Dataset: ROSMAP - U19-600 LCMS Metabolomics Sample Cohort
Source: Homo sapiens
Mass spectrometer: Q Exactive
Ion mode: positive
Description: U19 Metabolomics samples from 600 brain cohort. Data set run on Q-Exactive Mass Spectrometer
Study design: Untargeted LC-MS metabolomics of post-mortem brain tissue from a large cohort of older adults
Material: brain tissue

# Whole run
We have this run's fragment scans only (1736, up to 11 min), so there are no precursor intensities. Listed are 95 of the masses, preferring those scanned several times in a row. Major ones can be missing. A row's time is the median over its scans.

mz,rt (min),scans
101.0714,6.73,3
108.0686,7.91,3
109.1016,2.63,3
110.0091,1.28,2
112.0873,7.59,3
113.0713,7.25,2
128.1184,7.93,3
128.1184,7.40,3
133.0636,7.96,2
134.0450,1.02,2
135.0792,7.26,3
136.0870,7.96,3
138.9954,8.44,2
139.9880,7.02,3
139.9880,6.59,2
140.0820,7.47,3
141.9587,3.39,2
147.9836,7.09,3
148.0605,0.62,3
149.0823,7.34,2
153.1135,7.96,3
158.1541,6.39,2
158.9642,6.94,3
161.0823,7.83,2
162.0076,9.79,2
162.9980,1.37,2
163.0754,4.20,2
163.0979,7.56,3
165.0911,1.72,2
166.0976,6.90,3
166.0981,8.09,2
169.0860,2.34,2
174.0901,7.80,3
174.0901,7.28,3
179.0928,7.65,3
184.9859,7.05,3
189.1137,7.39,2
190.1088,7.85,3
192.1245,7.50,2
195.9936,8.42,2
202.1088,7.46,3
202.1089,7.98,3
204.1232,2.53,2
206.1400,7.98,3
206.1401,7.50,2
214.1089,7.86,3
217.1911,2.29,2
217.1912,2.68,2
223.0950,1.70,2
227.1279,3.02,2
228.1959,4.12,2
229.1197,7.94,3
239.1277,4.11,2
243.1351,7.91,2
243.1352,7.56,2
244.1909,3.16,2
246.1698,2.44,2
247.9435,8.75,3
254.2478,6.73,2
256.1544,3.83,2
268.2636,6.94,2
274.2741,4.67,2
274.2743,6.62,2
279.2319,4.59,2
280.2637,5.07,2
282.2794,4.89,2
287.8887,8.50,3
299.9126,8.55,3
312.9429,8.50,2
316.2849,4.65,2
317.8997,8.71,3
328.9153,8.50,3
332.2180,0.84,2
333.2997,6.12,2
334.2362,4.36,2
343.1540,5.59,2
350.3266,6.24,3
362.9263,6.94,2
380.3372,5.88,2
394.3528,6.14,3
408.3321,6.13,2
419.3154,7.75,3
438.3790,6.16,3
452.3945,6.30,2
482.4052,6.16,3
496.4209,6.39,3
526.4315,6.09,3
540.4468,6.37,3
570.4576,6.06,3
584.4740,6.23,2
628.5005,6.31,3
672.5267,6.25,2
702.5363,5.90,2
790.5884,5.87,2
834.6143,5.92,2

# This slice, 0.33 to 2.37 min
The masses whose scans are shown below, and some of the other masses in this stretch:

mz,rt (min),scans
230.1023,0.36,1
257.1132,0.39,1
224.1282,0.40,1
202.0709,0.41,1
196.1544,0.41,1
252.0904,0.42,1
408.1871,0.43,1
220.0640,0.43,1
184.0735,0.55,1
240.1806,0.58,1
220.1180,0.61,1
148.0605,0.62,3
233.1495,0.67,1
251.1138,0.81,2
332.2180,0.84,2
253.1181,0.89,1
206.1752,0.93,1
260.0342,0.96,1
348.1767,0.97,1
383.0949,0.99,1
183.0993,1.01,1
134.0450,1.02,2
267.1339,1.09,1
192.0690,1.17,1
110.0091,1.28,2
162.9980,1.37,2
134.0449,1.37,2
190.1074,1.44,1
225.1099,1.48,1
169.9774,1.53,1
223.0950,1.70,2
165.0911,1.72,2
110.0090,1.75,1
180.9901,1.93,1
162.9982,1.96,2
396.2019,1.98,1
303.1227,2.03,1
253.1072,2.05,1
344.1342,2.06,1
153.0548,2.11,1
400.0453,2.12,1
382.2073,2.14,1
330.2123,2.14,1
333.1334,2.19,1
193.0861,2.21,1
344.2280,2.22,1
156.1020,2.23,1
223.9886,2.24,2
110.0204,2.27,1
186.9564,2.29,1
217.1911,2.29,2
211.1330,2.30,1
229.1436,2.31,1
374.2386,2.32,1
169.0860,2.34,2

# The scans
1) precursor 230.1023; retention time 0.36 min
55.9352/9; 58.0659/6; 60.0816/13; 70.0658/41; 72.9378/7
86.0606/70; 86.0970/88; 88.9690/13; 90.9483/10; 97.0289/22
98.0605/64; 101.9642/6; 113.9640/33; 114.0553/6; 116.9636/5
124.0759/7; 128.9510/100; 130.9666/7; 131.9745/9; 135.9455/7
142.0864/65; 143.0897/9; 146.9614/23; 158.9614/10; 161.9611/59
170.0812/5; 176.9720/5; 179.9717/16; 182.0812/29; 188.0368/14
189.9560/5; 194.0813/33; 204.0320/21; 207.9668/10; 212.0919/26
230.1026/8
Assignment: Composition C10H16NO5+; not identified further. Estimated probability 0.99.
Fragment ions:
- 230.1026: C10H16NO5+ precursor
- 212.0919: C10H14NO4+ loss of H2O
- 194.0813: C10H12NO3+ loss of 2 H2O
- 182.0812: C9H12NO3+ loss of CH4O2
- 170.0812: C8H12NO3+ loss of C2H4O2
- 142.0864: C7H12NO2+ loss of C3H4O3
- 124.0759: C7H10NO+
- 114.0553: C5H8NO2+
- 98.0605: C5H8NO+
- 97.0289: C5H5O2+
- 86.0970: C5H12N+
- 86.0606: C4H8NO+
- 70.0658: C4H8N+
- 60.0816: C3H10N+
- 58.0659: C3H8N+

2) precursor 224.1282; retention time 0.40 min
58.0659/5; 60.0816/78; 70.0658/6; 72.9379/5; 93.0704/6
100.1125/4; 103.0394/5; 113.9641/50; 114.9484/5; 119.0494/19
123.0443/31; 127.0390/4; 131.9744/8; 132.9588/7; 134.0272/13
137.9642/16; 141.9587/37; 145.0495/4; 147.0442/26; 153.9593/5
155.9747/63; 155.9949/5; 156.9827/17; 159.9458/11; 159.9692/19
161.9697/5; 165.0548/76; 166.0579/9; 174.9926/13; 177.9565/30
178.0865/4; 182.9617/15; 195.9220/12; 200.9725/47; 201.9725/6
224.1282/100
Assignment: Best ion formula, uncertain: C12H18NO3+. A better scan would help confirm this. Much of the strong signal is not assigned to this ion.

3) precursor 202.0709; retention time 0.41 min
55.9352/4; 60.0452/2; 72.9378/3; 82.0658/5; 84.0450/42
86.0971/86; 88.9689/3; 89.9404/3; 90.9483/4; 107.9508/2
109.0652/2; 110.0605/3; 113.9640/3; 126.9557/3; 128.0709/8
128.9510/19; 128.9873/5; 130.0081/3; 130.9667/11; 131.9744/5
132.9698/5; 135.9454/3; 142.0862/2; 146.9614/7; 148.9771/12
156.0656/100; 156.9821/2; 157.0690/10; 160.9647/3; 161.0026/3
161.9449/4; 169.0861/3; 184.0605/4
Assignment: Composition C8H12NO5+; not identified further. A better scan would help confirm this. Estimated probability 0.96.
Fragment ions:
- 156.0656: C7H10NO3+ loss of CH2O2
- 128.0709: C6H10NO2+ loss of C2H2O3
- 86.0971: C5H12N+
- 84.0450: C4H6NO+
- 82.0658: C5H8N+

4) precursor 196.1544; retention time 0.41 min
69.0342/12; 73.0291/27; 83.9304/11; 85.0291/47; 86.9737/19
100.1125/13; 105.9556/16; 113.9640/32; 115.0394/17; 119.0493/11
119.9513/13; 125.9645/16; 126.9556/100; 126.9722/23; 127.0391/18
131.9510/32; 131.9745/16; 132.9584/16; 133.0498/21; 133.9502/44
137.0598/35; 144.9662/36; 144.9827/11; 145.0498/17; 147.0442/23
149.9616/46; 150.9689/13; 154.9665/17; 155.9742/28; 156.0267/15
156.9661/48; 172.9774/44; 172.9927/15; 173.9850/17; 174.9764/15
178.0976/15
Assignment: Not annotated.

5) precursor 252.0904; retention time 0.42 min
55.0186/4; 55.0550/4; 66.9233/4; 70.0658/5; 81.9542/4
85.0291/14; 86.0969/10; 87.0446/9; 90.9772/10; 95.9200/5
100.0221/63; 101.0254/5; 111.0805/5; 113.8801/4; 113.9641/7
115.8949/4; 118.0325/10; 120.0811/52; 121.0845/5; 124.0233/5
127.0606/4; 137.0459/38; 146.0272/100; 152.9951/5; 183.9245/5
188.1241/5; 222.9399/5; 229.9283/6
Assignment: Formula candidates: C9H18NO5S+ 0.59. If right, neutral C9H17NO5S, [M+H]+. If C9H18NO5S+: peaks explained: 146.0272 C5H8NO2S+, 120.0811 C8H10N+, 118.0325 C4H8NOS+, 113.9641 C3NO2S+, 111.0805 C7H11O+, 100.0221 C4H6NS+, 87.0446 C4H7O2+, 86.0969 C5H12N+, 85.0291 C4H5O2+, 70.0658 C4H8N+, 55.0550 C4H7+.

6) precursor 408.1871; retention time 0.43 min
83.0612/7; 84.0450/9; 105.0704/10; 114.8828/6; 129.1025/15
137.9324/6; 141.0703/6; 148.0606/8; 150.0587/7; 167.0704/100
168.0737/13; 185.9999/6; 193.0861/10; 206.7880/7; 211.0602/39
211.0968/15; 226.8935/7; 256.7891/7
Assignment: Ion C17H30NO10+, likely [M+NH4]+ of C17H26O10; structure open. A better scan would help confirm this. Estimated probability 0.93.
Fragment ions:
- 211.0968: C11H15O4+
- 211.0602: C10H11O5+
- 193.0861: C11H13O3+
- 167.0704: C9H11O3+
- 141.0703: C11H9+
- 105.0704: C8H9+
Chance of each structure for C17H26O10 [M+NH4]+:
- COc1cc(CC(O)CO)cc(OC)c1OC1OC(CO)C(O)C(O)C1O 47%
- Todatriol glucoside, COc1cc(CC(O)COC2OC(CO)C(O)C(O)C2O)cc(O)c1OC 9%
- COc1cc(CC(O)COC2OC(CO)C(O)C(O)C2O)cc(OC)c1O 6%
- something else 38%

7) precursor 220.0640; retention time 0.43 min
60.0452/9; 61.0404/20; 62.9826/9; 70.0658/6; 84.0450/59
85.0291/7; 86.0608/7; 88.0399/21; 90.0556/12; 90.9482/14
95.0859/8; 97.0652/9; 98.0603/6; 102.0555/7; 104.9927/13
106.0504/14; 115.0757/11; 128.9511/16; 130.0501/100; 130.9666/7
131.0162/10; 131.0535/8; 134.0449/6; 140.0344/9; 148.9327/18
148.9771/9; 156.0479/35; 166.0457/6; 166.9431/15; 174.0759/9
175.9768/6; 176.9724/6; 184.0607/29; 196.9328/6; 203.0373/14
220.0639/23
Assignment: Ion C8H14NO4S+, likely [M+H]+ of C8H13NO4S; structure open. Estimated probability 0.82.
Fragment ions:
- 220.0639: C8H14NO4S+ precursor
- 203.0373: C8H11O4S+ loss of NH3
- 184.0607: C8H10NO4+
- 174.0759: C7H12NO4+ loss of CH2S
- 156.0479: C7H10NOS+ loss of CH2O2 + H2O
- 140.0344: C6H6NO3+
- 134.0449: C4H8NO4+ loss of C4H6S
- 131.0162: C5H7O2S+ loss of C3H7NO2
- 130.0501: C5H8NO3+ loss of C3H6OS
- 115.0757: C6H11O2+
- 106.0504: C3H8NO3+
- 102.0555: C4H8NO2+
- 98.0603: C5H8NO+
- 97.0652: C6H9O+
- 95.0859: C7H11+
- 90.0556: C3H8NO2+
- 88.0399: C3H6NO2+
- 86.0608: C4H8NO+
- 85.0291: C4H5O2+
- 84.0450: C4H6NO+
- 70.0658: C4H8N+
- 60.0452: C2H6NO+

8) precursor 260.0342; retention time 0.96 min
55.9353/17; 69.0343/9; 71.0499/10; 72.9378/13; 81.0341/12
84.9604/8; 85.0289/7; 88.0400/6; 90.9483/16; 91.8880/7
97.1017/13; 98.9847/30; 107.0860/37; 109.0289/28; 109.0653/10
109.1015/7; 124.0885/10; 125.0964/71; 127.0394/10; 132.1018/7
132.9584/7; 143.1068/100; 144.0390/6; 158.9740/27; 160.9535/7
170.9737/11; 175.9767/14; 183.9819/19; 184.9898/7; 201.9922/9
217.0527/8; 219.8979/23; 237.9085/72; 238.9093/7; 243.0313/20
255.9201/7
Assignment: Fragments with one fitting formula: 127.0394 C6H7O3+, 109.0653 C7H9O+, 109.0289 C6H5O2+, 107.0860 C8H11+, 88.0400 C3H6NO2+, 85.0289 C4H5O2+, 81.0341 C5H5O+.

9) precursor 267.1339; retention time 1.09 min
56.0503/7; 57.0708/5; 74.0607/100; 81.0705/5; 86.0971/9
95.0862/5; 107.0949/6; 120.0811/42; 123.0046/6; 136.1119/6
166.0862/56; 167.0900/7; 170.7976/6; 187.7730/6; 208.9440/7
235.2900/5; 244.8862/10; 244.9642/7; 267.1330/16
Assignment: Ion C13H19N2O4+, likely [M+H]+ of C13H18N2O4; structure open. Estimated probability 0.96. Likely class: Carboxylic acids and derivatives.
Fragment ions:
- 267.1330: C13H19N2O4+ precursor
- 166.0862: C9H12NO2+
- 136.1119: C9H14N+
- 120.0811: C8H10N+
- 95.0862: C7H11+
- 86.0971: C5H12N+
- 81.0705: C6H9+
- 74.0607: C3H8NO+
- 57.0708: C4H9+
- 56.0503: C3H6N+
Chance of each structure for C13H18N2O4 [M+H]+:
- H-Thr-Phe-OH, CC(O)C(N)C(=O)NC(Cc1ccccc1)C(=O)O 10%
- something else 90%

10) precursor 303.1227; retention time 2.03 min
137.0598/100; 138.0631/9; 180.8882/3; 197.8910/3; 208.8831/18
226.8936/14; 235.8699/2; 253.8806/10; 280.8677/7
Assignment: Ion C17H19O5+, likely [M+H]+ of C17H18O5; structure open. Estimated probability 0.93.
Fragment ions:
- 137.0598: C8H9O2+

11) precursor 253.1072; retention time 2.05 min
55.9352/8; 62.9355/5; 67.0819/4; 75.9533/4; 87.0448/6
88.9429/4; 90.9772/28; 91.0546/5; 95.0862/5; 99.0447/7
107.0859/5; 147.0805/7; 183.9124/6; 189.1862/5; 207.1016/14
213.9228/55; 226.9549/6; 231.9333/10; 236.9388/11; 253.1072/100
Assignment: Neutral losses: CH2O2 to 207.1016. Fragments with one fitting formula: 147.0805 C10H11O+, 107.0859 C8H11+, 99.0447 C5H7O2+, 95.0862 C7H11+, 91.0546 C7H7+, 87.0448 C4H7O2+.

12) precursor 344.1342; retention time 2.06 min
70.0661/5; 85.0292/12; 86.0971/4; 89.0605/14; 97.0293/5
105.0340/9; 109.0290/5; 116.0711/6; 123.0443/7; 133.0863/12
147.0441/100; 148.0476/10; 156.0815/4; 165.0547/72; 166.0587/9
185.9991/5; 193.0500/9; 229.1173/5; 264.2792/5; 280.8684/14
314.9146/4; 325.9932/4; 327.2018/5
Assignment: Composition C15H22NO8+; not identified further. Estimated probability 1.00.
Fragment ions:
- 193.0500: C10H9O4+
- 165.0547: C9H9O3+
- 156.0815: C11H10N+
- 147.0441: C9H7O2+
- 133.0863: C6H13O3+
- 123.0443: C7H7O2+
- 109.0290: C6H5O2+
- 105.0340: C7H5O+
- 97.0293: C5H5O2+
- 89.0605: C4H9O2+
- 85.0292: C4H5O2+

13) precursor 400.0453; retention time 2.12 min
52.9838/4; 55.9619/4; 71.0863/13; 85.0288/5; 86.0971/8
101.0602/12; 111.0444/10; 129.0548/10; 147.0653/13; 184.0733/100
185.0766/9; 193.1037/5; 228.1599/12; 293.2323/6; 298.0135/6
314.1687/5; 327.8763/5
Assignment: Fragments with one fitting formula: 147.0653 C6H11O4+, 129.0548 C6H9O3+, 111.0444 C6H7O2+, 101.0602 C5H9O2+, 86.0971 C5H12N+.

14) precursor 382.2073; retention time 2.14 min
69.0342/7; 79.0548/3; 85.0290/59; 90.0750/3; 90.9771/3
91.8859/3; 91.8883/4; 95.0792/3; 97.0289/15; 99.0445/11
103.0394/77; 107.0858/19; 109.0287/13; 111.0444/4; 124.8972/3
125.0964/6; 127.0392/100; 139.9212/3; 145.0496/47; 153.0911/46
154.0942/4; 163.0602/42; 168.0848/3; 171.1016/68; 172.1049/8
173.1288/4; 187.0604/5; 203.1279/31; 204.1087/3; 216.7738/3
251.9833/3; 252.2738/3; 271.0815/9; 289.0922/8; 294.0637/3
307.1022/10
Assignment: Best ion formula, uncertain: C16H32NO9+. Estimated probability 0.88.
Fragment ions:
- 203.1279: C10H19O4+
- 187.0604: C8H11O5+
- 171.1016: C9H15O3+
- 163.0602: C6H11O5+
- 153.0911: C9H13O2+
- 145.0496: C6H9O4+
- 127.0392: C6H7O3+
- 125.0964: C8H13O+
- 109.0287: C6H5O2+
- 107.0858: C8H11+
- 103.0394: C4H7O3+
- 99.0445: C5H7O2+
- 97.0289: C5H5O2+
- 85.0290: C4H5O2+
- 69.0342: C4H5O+

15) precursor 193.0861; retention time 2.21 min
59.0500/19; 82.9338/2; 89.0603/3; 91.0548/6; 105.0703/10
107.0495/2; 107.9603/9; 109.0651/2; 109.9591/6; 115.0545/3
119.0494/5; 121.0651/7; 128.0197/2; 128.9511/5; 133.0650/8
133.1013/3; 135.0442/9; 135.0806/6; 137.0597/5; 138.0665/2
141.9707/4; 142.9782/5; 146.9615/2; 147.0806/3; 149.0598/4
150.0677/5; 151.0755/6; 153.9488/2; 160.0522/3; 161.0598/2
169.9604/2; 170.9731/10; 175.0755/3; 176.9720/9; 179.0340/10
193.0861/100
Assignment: Composition C11H13O3+; not identified further. Estimated probability 1.00.
Fragment ions:
- 193.0861: C11H13O3+ precursor
- 175.0755: C11H11O2+ loss of H2O
- 161.0598: C10H9O2+ loss of CH4O
- 160.0522: C10H8O2+•
- 151.0755: C9H11O2+ loss of C2H2O
- 150.0677: C9H10O2+•
- 149.0598: C9H9O2+ loss of C2H4O
- 147.0806: C10H11O+ loss of CH2O2
- 137.0597: C8H9O2+ loss of C3H4O
- 135.0806: C9H11O+ loss of C2H2O2
- 135.0442: C8H7O2+ loss of C3H6O
- 133.0650: C9H9O+ loss of C2H4O2
- 121.0651: C8H9O+ loss of C3H4O2
- 119.0494: C8H7O+ loss of C3H6O2
- 115.0545: C9H7+ loss of C2H6O3
- 109.0651: C7H9O+ loss of C4H4O2
- 107.0495: C7H7O+ loss of C4H6O2
- 105.0703: C8H9+ loss of C3H4O3
- 91.0548: C7H7+
- 59.0500: C3H7O+

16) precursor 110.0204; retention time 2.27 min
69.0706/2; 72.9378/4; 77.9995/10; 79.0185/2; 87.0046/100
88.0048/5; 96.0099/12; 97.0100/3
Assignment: Reads as inorganic or metal-containing ion. A better scan would help confirm this. Estimated probability 0.89.

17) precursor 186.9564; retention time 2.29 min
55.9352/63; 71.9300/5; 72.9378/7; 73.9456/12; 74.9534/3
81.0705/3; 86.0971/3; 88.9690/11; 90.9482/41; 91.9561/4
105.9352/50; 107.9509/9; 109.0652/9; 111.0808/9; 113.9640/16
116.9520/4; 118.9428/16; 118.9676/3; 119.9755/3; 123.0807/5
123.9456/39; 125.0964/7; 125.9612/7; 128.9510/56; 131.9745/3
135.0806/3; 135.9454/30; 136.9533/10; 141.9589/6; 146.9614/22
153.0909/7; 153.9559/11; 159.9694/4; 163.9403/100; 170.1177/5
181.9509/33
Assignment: Reads as inorganic or metal-containing ion. Estimated probability 0.80.

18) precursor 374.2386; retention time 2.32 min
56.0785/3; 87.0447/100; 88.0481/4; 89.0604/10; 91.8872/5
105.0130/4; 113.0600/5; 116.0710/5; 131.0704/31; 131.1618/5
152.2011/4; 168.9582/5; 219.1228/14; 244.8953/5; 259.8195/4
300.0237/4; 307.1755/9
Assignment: Best ion formula, uncertain: C15H36NO9+. Estimated probability 0.66.
Fragment ions:
- 307.1755: C14H27O7+
- 131.0704: C6H11O3+
- 113.0600: C6H9O2+
- 89.0604: C4H9O2+
- 87.0447: C4H7O2+
Chance of each structure for C15H32O9 [M+NH4]+:
- COC(O)COCCOCCOCCOCCOCCOCCO 41%
- something else 59%

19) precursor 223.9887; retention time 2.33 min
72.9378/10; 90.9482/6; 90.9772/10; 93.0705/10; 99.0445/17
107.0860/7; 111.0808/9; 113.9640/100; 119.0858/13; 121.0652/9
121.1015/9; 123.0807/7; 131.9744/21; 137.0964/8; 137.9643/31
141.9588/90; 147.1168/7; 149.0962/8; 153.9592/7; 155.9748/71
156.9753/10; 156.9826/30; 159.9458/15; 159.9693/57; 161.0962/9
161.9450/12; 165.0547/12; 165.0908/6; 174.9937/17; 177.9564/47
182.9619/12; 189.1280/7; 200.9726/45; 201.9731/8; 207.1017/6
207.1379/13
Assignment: Reads as inorganic or metal-containing ion. Estimated probability 0.80.

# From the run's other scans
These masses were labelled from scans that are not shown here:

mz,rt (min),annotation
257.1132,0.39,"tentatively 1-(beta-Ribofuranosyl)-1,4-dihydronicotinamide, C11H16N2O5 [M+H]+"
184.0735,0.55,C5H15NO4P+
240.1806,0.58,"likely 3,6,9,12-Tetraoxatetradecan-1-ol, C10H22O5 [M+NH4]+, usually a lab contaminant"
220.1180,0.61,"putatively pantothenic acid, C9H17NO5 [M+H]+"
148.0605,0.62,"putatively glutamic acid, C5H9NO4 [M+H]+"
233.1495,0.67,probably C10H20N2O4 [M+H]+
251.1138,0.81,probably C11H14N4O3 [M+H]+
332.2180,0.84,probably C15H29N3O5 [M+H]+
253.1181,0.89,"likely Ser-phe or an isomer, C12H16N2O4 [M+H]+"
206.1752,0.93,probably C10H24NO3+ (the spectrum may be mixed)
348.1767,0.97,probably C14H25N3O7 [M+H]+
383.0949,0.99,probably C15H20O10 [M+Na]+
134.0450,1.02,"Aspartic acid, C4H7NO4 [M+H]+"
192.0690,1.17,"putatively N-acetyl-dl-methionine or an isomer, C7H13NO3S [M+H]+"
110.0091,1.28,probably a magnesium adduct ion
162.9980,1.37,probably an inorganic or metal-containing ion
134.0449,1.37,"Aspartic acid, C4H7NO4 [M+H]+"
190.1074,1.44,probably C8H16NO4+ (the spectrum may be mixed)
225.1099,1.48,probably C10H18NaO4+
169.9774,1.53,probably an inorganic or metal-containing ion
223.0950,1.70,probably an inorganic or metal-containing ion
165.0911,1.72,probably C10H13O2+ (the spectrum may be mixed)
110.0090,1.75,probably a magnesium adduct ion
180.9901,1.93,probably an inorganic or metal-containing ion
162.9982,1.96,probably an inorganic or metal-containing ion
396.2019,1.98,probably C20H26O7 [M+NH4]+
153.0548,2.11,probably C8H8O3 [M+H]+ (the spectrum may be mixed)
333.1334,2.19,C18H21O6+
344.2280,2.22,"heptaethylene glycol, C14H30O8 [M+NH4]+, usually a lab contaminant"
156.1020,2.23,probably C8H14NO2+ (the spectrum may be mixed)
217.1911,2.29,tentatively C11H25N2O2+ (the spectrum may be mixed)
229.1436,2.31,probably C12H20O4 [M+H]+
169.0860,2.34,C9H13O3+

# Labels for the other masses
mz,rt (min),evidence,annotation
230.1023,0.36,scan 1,C10H16NO5+
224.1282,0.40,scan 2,tentatively C12H18NO3+ (the spectrum may be mixed)
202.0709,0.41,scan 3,probably C8H12NO5+
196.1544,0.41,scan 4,unknown
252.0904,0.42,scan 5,unknown
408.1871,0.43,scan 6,probably C17H26O10 [M+NH4]+
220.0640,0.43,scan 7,probably C8H13NO4S [M+H]+
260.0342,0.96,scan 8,unknown
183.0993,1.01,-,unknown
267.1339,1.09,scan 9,probably C13H18N2O4 [M+H]+
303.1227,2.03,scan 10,probably C17H18O5 [M+H]+
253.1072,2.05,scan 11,unknown
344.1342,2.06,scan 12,C15H22NO8+
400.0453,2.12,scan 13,unknown
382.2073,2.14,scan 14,tentatively C16H32NO9+
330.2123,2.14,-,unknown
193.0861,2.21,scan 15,C11H13O3+
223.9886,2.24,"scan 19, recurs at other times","probably an inorganic or metal-containing ion (perhaps background, or a peak's tail)"
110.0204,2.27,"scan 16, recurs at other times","probably an inorganic or metal-containing ion (perhaps background, or a peak's tail)"
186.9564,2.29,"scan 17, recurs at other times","probably an inorganic or metal-containing ion (perhaps background, or a peak's tail)"
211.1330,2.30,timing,probably [M+H-H2O]+ of the molecule that gives 229.1436 (C12H20O4)
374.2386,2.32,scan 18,tentatively C15H36NO9+

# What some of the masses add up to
- At 2.31 min, 2 masses probably come from one molecule, C12H20O4: 229.1436 [M+H]+ and 211.1330 [M+H-H2O]+.